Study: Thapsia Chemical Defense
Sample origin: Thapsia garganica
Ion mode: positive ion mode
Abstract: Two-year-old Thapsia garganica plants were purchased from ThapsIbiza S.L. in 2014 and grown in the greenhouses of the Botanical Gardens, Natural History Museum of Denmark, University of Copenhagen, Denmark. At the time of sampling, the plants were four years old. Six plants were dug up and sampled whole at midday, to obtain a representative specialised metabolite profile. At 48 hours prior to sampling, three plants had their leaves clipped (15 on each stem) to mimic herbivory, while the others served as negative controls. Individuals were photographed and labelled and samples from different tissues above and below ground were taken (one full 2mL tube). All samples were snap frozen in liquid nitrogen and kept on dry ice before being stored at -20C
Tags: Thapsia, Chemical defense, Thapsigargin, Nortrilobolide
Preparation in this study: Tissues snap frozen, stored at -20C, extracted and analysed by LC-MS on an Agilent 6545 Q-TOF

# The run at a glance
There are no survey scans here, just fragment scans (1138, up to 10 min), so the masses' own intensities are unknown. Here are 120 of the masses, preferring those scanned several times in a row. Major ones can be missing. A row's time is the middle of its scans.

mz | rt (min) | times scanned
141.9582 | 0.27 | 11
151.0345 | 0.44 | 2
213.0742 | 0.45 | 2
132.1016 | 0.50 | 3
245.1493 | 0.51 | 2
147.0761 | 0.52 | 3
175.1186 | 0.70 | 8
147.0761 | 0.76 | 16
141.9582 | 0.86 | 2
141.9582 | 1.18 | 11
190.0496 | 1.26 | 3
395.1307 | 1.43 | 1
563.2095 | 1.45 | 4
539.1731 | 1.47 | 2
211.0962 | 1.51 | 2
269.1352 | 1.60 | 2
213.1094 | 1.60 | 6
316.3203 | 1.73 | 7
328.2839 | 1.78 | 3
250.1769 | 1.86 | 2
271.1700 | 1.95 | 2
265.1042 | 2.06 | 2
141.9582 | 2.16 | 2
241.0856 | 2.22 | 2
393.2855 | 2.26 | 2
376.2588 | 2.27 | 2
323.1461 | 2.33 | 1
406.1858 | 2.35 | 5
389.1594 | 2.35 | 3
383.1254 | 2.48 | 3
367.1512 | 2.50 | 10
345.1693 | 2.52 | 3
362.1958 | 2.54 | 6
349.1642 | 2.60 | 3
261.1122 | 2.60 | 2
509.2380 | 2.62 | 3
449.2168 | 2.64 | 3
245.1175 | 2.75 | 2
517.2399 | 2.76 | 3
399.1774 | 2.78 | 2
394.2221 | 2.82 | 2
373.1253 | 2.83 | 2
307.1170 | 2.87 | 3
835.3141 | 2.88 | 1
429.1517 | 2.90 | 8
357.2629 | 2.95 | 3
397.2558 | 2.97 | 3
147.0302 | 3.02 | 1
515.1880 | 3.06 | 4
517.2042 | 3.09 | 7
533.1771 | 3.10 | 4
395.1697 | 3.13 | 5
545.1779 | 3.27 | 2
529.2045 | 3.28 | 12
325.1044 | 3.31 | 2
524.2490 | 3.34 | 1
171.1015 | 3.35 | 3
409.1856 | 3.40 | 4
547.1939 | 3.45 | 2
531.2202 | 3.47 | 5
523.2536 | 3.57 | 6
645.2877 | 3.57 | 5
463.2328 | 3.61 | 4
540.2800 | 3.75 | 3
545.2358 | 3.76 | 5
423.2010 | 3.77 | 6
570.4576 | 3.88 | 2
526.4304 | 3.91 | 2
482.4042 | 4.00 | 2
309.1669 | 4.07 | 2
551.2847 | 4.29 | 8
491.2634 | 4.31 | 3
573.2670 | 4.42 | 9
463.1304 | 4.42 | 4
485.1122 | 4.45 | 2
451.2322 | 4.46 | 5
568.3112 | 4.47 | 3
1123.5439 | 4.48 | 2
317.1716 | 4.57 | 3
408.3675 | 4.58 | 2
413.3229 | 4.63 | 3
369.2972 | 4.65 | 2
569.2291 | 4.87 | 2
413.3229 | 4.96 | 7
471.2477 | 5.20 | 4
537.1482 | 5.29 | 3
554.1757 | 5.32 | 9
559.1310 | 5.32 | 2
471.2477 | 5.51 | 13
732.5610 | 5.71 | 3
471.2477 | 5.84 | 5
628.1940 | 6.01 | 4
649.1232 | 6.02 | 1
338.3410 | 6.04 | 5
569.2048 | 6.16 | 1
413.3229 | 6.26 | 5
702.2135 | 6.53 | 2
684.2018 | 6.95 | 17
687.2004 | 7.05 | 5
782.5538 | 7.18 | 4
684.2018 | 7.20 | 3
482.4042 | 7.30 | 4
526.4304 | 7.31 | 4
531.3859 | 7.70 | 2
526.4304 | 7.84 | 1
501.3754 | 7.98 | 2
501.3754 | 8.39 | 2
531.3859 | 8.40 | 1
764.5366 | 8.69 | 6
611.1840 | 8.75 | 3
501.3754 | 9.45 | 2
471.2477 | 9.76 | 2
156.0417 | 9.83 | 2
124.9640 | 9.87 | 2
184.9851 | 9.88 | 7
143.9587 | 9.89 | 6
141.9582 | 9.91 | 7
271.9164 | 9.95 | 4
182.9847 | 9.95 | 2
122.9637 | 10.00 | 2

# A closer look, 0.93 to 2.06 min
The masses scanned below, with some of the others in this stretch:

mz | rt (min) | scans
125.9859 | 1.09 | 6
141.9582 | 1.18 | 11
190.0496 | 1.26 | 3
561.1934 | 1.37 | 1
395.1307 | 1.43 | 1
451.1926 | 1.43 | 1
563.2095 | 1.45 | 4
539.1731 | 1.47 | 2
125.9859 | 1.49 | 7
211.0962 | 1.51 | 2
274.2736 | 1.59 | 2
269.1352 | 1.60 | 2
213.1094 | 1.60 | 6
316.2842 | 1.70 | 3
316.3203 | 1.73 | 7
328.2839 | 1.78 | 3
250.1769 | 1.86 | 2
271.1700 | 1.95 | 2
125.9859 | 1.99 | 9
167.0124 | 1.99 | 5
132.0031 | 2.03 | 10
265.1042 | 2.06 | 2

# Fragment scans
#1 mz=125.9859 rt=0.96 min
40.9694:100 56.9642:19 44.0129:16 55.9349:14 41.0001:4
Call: Reads as inorganic or metal-containing ion.

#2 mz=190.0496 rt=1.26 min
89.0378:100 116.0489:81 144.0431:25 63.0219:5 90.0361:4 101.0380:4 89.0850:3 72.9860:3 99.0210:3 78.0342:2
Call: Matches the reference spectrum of Kynurenic acid. Formula C10H7NO3, ion [M+H]+, structure O=C(O)c1cc(O)c2ccccc2n1. Regioisomers cannot be ruled out by MS2. Belongs to Organoheterocyclic compounds > Quinolines and derivatives.
Annotated peaks:
  m/z 63.0219 C5H3+
  m/z 89.0378 C7H5+
  m/z 101.0380 C8H5+ loss of C2H3NO3
  m/z 116.0489 C8H6N+ loss of C2H2O3
  m/z 144.0431 C9H6NO+ loss of CH2O2

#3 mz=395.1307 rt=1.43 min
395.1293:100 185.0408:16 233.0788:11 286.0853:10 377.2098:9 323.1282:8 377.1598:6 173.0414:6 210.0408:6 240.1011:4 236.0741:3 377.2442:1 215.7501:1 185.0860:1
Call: Tentative composition C17H24NaO9+.

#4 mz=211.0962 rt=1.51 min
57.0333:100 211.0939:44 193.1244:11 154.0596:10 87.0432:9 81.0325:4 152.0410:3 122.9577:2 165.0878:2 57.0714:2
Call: Composition C11H15O4+; not identified further.
Possible structures for C11H14O4 [M+H]+ (probability):
  Propiosyringone, CCC(=O)c1cc(OC)c(O)c(OC)c1: 0.20
  none of these: 0.80
Annotated peaks:
  m/z 57.0333 C3H5O+
  m/z 81.0325 C5H5O+
  m/z 87.0432 C4H7O2+
  m/z 211.0939 precursor

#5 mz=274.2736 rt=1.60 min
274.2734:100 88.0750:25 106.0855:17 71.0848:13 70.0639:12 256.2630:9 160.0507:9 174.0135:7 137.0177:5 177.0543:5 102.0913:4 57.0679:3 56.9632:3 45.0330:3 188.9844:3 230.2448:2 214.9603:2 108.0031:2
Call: Level 3: C16H35NO2 | [M+H]+ | Lauryldiethanolamine or isomer | C(CCC)CCCCCCCCN(CCO)CCO Chain isomers are possible.
Annotated peaks:
  m/z 70.0639 C4H8N+
  m/z 71.0848 C5H11+
  m/z 88.0750 C4H10NO+
  m/z 102.0913 C5H12NO+
  m/z 106.0855 C4H12NO2+
  m/z 256.2630 C16H34NO+ loss of H2O
  m/z 274.2734 precursor

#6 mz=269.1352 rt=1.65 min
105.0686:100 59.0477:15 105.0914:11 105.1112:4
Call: Likely formula C12H22O5 ([M+Na]+, ion C12H22NaO5+). This ion alone may not settle the call.
Annotated peaks:
  m/z 105.0686 C8H9+
  m/z 105.0914 C5H13O2+

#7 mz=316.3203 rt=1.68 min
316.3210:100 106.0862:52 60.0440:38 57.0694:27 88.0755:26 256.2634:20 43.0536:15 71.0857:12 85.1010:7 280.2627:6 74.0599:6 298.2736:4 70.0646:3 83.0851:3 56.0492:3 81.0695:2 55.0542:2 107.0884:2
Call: Likely formula C19H41NO2 ([M+H]+, ion C19H42NO2+). Class: Organonitrogen compounds.
Annotated peaks:
  m/z 43.0536 C3H7+
  m/z 55.0542 C4H7+
  m/z 56.0492 C3H6N+
  m/z 57.0694 C4H9+
  m/z 60.0440 C2H6NO+
  m/z 70.0646 C4H8N+
  m/z 71.0857 C5H11+
  m/z 74.0599 C3H8NO+
  m/z 81.0695 C6H9+
  m/z 83.0851 C6H11+
  m/z 85.1010 C6H13+
  m/z 88.0755 C4H10NO+
  m/z 106.0862 C4H12NO2+
  m/z 256.2634 C16H34NO+ loss of C3H8O
  m/z 316.3210 precursor

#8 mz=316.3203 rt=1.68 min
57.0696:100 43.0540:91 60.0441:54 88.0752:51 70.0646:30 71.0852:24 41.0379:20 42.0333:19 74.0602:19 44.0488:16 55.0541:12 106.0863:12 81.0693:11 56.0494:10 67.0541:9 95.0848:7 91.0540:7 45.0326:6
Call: Likely formula C19H41NO2 ([M+H]+, ion C19H42NO2+). Class: Organonitrogen compounds.
Possible structures for C19H41NO2 [M+H]+ (probability):
  2-[2-hydroxyethyl(pentadecyl)amino]ethanol, CCCCCCCCCCCCCCCN(CCO)CCO: 0.35
  none of these: 0.65
Annotated peaks:
  m/z 41.0379 C3H5+
  m/z 42.0333 C2H4N+
  m/z 43.0540 C3H7+
  m/z 44.0488 C2H6N+
  m/z 45.0326 C2H5O+
  m/z 55.0541 C4H7+
  m/z 56.0494 C3H6N+
  m/z 57.0696 C4H9+
  m/z 60.0441 C2H6NO+
  m/z 67.0541 C5H7+
  m/z 70.0646 C4H8N+
  m/z 71.0852 C5H11+
  m/z 74.0602 C3H8NO+
  m/z 81.0693 C6H9+
  m/z 88.0752 C4H10NO+
  m/z 95.0848 C7H11+
  m/z 106.0863 C4H12NO2+

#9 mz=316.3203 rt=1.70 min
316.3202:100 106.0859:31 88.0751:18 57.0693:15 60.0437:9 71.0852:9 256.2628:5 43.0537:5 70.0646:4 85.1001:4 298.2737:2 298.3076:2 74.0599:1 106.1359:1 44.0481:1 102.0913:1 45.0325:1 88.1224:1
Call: Composition C19H42NO2+; not identified further.
Annotated peaks:
  m/z 43.0537 C3H7+
  m/z 57.0693 C4H9+
  m/z 71.0852 C5H11+
  m/z 85.1001 C6H13+
  m/z 256.2628 C16H34NO+ loss of C3H8O
  m/z 298.3076 C19H40NO+ loss of H2O
  m/z 316.3202 precursor

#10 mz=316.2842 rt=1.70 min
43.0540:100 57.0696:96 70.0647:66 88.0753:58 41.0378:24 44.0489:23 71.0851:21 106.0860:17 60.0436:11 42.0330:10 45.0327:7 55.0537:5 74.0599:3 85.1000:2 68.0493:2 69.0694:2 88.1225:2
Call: Likely formula C18H37NO3 ([M+H]+, ion C18H38NO3+).
Annotated peaks:
  m/z 41.0378 C3H5+
  m/z 42.0330 C2H4N+
  m/z 43.0540 C3H7+
  m/z 44.0489 C2H6N+
  m/z 45.0327 C2H5O+
  m/z 55.0537 C4H7+
  m/z 57.0696 C4H9+
  m/z 60.0436 C2H6NO+
  m/z 70.0647 C4H8N+
  m/z 71.0851 C5H11+
  m/z 88.0753 C4H10NO+
  m/z 106.0860 C4H12NO2+

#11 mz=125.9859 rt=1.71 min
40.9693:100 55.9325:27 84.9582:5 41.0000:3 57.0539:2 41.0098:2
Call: Reads as inorganic or metal-containing ion.

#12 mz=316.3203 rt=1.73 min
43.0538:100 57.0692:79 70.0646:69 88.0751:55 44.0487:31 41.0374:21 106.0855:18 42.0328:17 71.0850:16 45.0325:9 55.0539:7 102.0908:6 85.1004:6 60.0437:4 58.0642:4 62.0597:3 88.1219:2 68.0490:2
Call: Likely formula C19H41NO2 ([M+H]+, ion C19H42NO2+). Class: Organonitrogen compounds.
Possible structures for C19H41NO2 [M+H]+ (probability):
  2-[2-hydroxyethyl(pentadecyl)amino]ethanol, CCCCCCCCCCCCCCCN(CCO)CCO: 0.44
  2-[2-hydroxyethyl(13-methyltetradecyl)amino]ethanol, CC(C)CCCCCCCCCCCCN(CCO)CCO: 0.04
  none of these: 0.52
Annotated peaks:
  m/z 41.0374 C3H5+
  m/z 42.0328 C2H4N+
  m/z 43.0538 C3H7+
  m/z 44.0487 C2H6N+
  m/z 45.0325 C2H5O+
  m/z 55.0539 C4H7+
  m/z 57.0692 C4H9+
  m/z 60.0437 C2H6NO+
  m/z 70.0646 C4H8N+
  m/z 71.0850 C5H11+
  m/z 85.1004 C6H13+
  m/z 88.0751 C4H10NO+
  m/z 102.0908 C5H12NO+
  m/z 106.0855 C4H12NO2+

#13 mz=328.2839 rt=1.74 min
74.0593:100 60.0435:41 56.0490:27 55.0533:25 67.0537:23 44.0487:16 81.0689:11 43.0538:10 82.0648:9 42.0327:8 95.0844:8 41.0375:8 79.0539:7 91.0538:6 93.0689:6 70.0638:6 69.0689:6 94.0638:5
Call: Likely formula C19H37NO3 ([M+H]+, ion C19H38NO3+).
Annotated peaks:
  m/z 41.0375 C3H5+
  m/z 42.0327 C2H4N+
  m/z 43.0538 C3H7+
  m/z 44.0487 C2H6N+
  m/z 55.0533 C4H7+
  m/z 56.0490 C3H6N+
  m/z 60.0435 C2H6NO+
  m/z 67.0537 C5H7+
  m/z 69.0689 C5H9+
  m/z 70.0638 C4H8N+
  m/z 74.0593 C3H8NO+
  m/z 79.0539 C6H7+
  m/z 81.0689 C6H9+
  m/z 82.0648 C5H8N+
  m/z 91.0538 C7H7+
  m/z 93.0689 C7H9+
  m/z 94.0638 C6H8N+
  m/z 95.0844 C7H11+

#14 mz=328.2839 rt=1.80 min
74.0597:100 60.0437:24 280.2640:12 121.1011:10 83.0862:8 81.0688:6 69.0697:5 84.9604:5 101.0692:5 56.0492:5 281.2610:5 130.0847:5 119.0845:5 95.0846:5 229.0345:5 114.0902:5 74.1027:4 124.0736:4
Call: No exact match. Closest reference: 3-hydroxyhexadecanoyl serine, CCCCCCCCCCCCCC(O)CC(=O)NC(CO)C(=O)O ([M+H]+ 360.2744), shifted by -31.9898 (-O2). So [M+H]+ of C19H37NO3. The link is tentative.
Annotated peaks:
  m/z 56.0492 C3H6N+
  m/z 60.0437 C2H6NO+
  m/z 69.0697 C5H9+
  m/z 74.0597 C3H8NO+
  m/z 81.0688 C6H9+
  m/z 83.0862 C6H11+
  m/z 95.0846 C7H11+
  m/z 121.1011 C9H13+

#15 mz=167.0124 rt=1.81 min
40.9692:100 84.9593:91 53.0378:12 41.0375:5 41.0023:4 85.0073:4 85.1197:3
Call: Reads as inorganic or metal-containing ion.

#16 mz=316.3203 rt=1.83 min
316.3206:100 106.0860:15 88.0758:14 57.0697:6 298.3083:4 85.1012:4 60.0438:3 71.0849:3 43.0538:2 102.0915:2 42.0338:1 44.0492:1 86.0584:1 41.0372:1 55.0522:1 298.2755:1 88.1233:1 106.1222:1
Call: Composition C19H42NO2+; not identified further.
Annotated peaks:
  m/z 43.0538 C3H7+
  m/z 57.0697 C4H9+
  m/z 71.0849 C5H11+
  m/z 85.1012 C6H13+
  m/z 298.3083 C19H40NO+ loss of H2O
  m/z 316.3206 precursor

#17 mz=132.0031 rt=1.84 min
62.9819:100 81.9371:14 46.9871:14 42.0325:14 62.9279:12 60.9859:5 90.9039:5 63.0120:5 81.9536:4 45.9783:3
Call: Reads as inorganic or metal-containing ion.

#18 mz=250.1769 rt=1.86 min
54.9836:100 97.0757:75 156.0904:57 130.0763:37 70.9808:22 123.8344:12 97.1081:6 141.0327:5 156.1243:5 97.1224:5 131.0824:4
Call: Composition C13H25NNaO2+; not identified further. This ion alone may not settle the call. Some main peaks are unassigned, so the spectrum may be mixed.

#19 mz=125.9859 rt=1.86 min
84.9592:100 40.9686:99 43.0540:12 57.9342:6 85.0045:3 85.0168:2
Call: Reads as inorganic or metal-containing ion. A better scan would help confirm this.

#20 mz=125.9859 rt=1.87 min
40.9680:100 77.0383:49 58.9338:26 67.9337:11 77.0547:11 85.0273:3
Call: Reads as inorganic or metal-containing ion. A better scan would help confirm this.

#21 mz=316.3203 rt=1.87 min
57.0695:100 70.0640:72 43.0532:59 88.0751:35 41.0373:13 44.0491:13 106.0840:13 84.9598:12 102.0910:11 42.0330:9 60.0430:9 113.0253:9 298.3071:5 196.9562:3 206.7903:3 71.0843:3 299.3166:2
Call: Likely formula C19H41NO2 ([M+H]+, ion C19H42NO2+). Class: Organonitrogen compounds.
Possible structures for C19H41NO2 [M+H]+ (probability):
  2-[2-hydroxyethyl(pentadecyl)amino]ethanol, CCCCCCCCCCCCCCCN(CCO)CCO: 0.44
  2-[2-hydroxyethyl(13-methyltetradecyl)amino]ethanol, CC(C)CCCCCCCCCCCCN(CCO)CCO: 0.04
  none of these: 0.52
Annotated peaks:
  m/z 41.0373 C3H5+
  m/z 42.0330 C2H4N+
  m/z 43.0532 C3H7+
  m/z 44.0491 C2H6N+
  m/z 57.0695 C4H9+
  m/z 70.0640 C4H8N+
  m/z 88.0751 C4H10NO+
  m/z 102.0910 C5H12NO+

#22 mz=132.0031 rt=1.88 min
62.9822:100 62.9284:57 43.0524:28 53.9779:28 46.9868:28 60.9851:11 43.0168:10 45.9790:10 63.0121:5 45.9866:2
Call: Reads as inorganic or metal-containing ion. A better scan would help confirm this.

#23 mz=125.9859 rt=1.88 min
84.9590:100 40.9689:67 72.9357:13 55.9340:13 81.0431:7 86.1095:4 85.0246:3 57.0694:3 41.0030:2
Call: Reads as inorganic or metal-containing ion.

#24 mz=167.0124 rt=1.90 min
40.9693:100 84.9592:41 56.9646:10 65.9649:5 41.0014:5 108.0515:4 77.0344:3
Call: Reads as inorganic or metal-containing ion.

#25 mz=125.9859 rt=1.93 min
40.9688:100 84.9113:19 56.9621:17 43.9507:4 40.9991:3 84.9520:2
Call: Reads as inorganic or metal-containing ion.

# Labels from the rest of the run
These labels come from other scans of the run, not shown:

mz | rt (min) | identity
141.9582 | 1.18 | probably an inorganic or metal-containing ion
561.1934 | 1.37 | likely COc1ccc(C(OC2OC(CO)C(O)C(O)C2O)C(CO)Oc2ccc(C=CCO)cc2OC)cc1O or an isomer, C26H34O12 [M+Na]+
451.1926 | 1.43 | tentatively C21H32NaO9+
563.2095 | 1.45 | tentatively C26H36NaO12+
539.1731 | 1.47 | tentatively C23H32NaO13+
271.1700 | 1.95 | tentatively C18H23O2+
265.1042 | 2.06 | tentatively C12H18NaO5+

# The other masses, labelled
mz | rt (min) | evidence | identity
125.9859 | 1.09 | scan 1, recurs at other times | probably an inorganic or metal-containing ion (perhaps background, or a peak's tail)
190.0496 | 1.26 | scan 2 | putatively Kynurenic acid, C10H7NO3 [M+H]+
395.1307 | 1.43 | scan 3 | tentatively C17H24NaO9+
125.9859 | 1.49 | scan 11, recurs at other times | probably an inorganic or metal-containing ion (perhaps background, or a peak's tail)
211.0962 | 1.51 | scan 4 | C11H15O4+
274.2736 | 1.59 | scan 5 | tentatively Lauryldiethanolamine or an isomer, C16H35NO2 [M+H]+, usually a lab contaminant
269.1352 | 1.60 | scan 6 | probably C12H22O5 [M+Na]+
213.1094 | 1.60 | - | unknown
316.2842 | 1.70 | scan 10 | probably C18H37NO3 [M+H]+
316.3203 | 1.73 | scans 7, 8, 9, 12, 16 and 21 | probably C19H41NO2 [M+H]+
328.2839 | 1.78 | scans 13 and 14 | probably C19H37NO3 [M+H]+
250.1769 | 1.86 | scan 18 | probably C13H25NNaO2+ (the spectrum may be mixed)
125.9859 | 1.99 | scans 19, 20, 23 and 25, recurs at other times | probably an inorganic or metal-containing ion (perhaps background, or a peak's tail)
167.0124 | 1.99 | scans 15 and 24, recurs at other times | probably an inorganic or metal-containing ion (perhaps background, or a peak's tail)
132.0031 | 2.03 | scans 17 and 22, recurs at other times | probably an inorganic or metal-containing ion (perhaps background, or a peak's tail)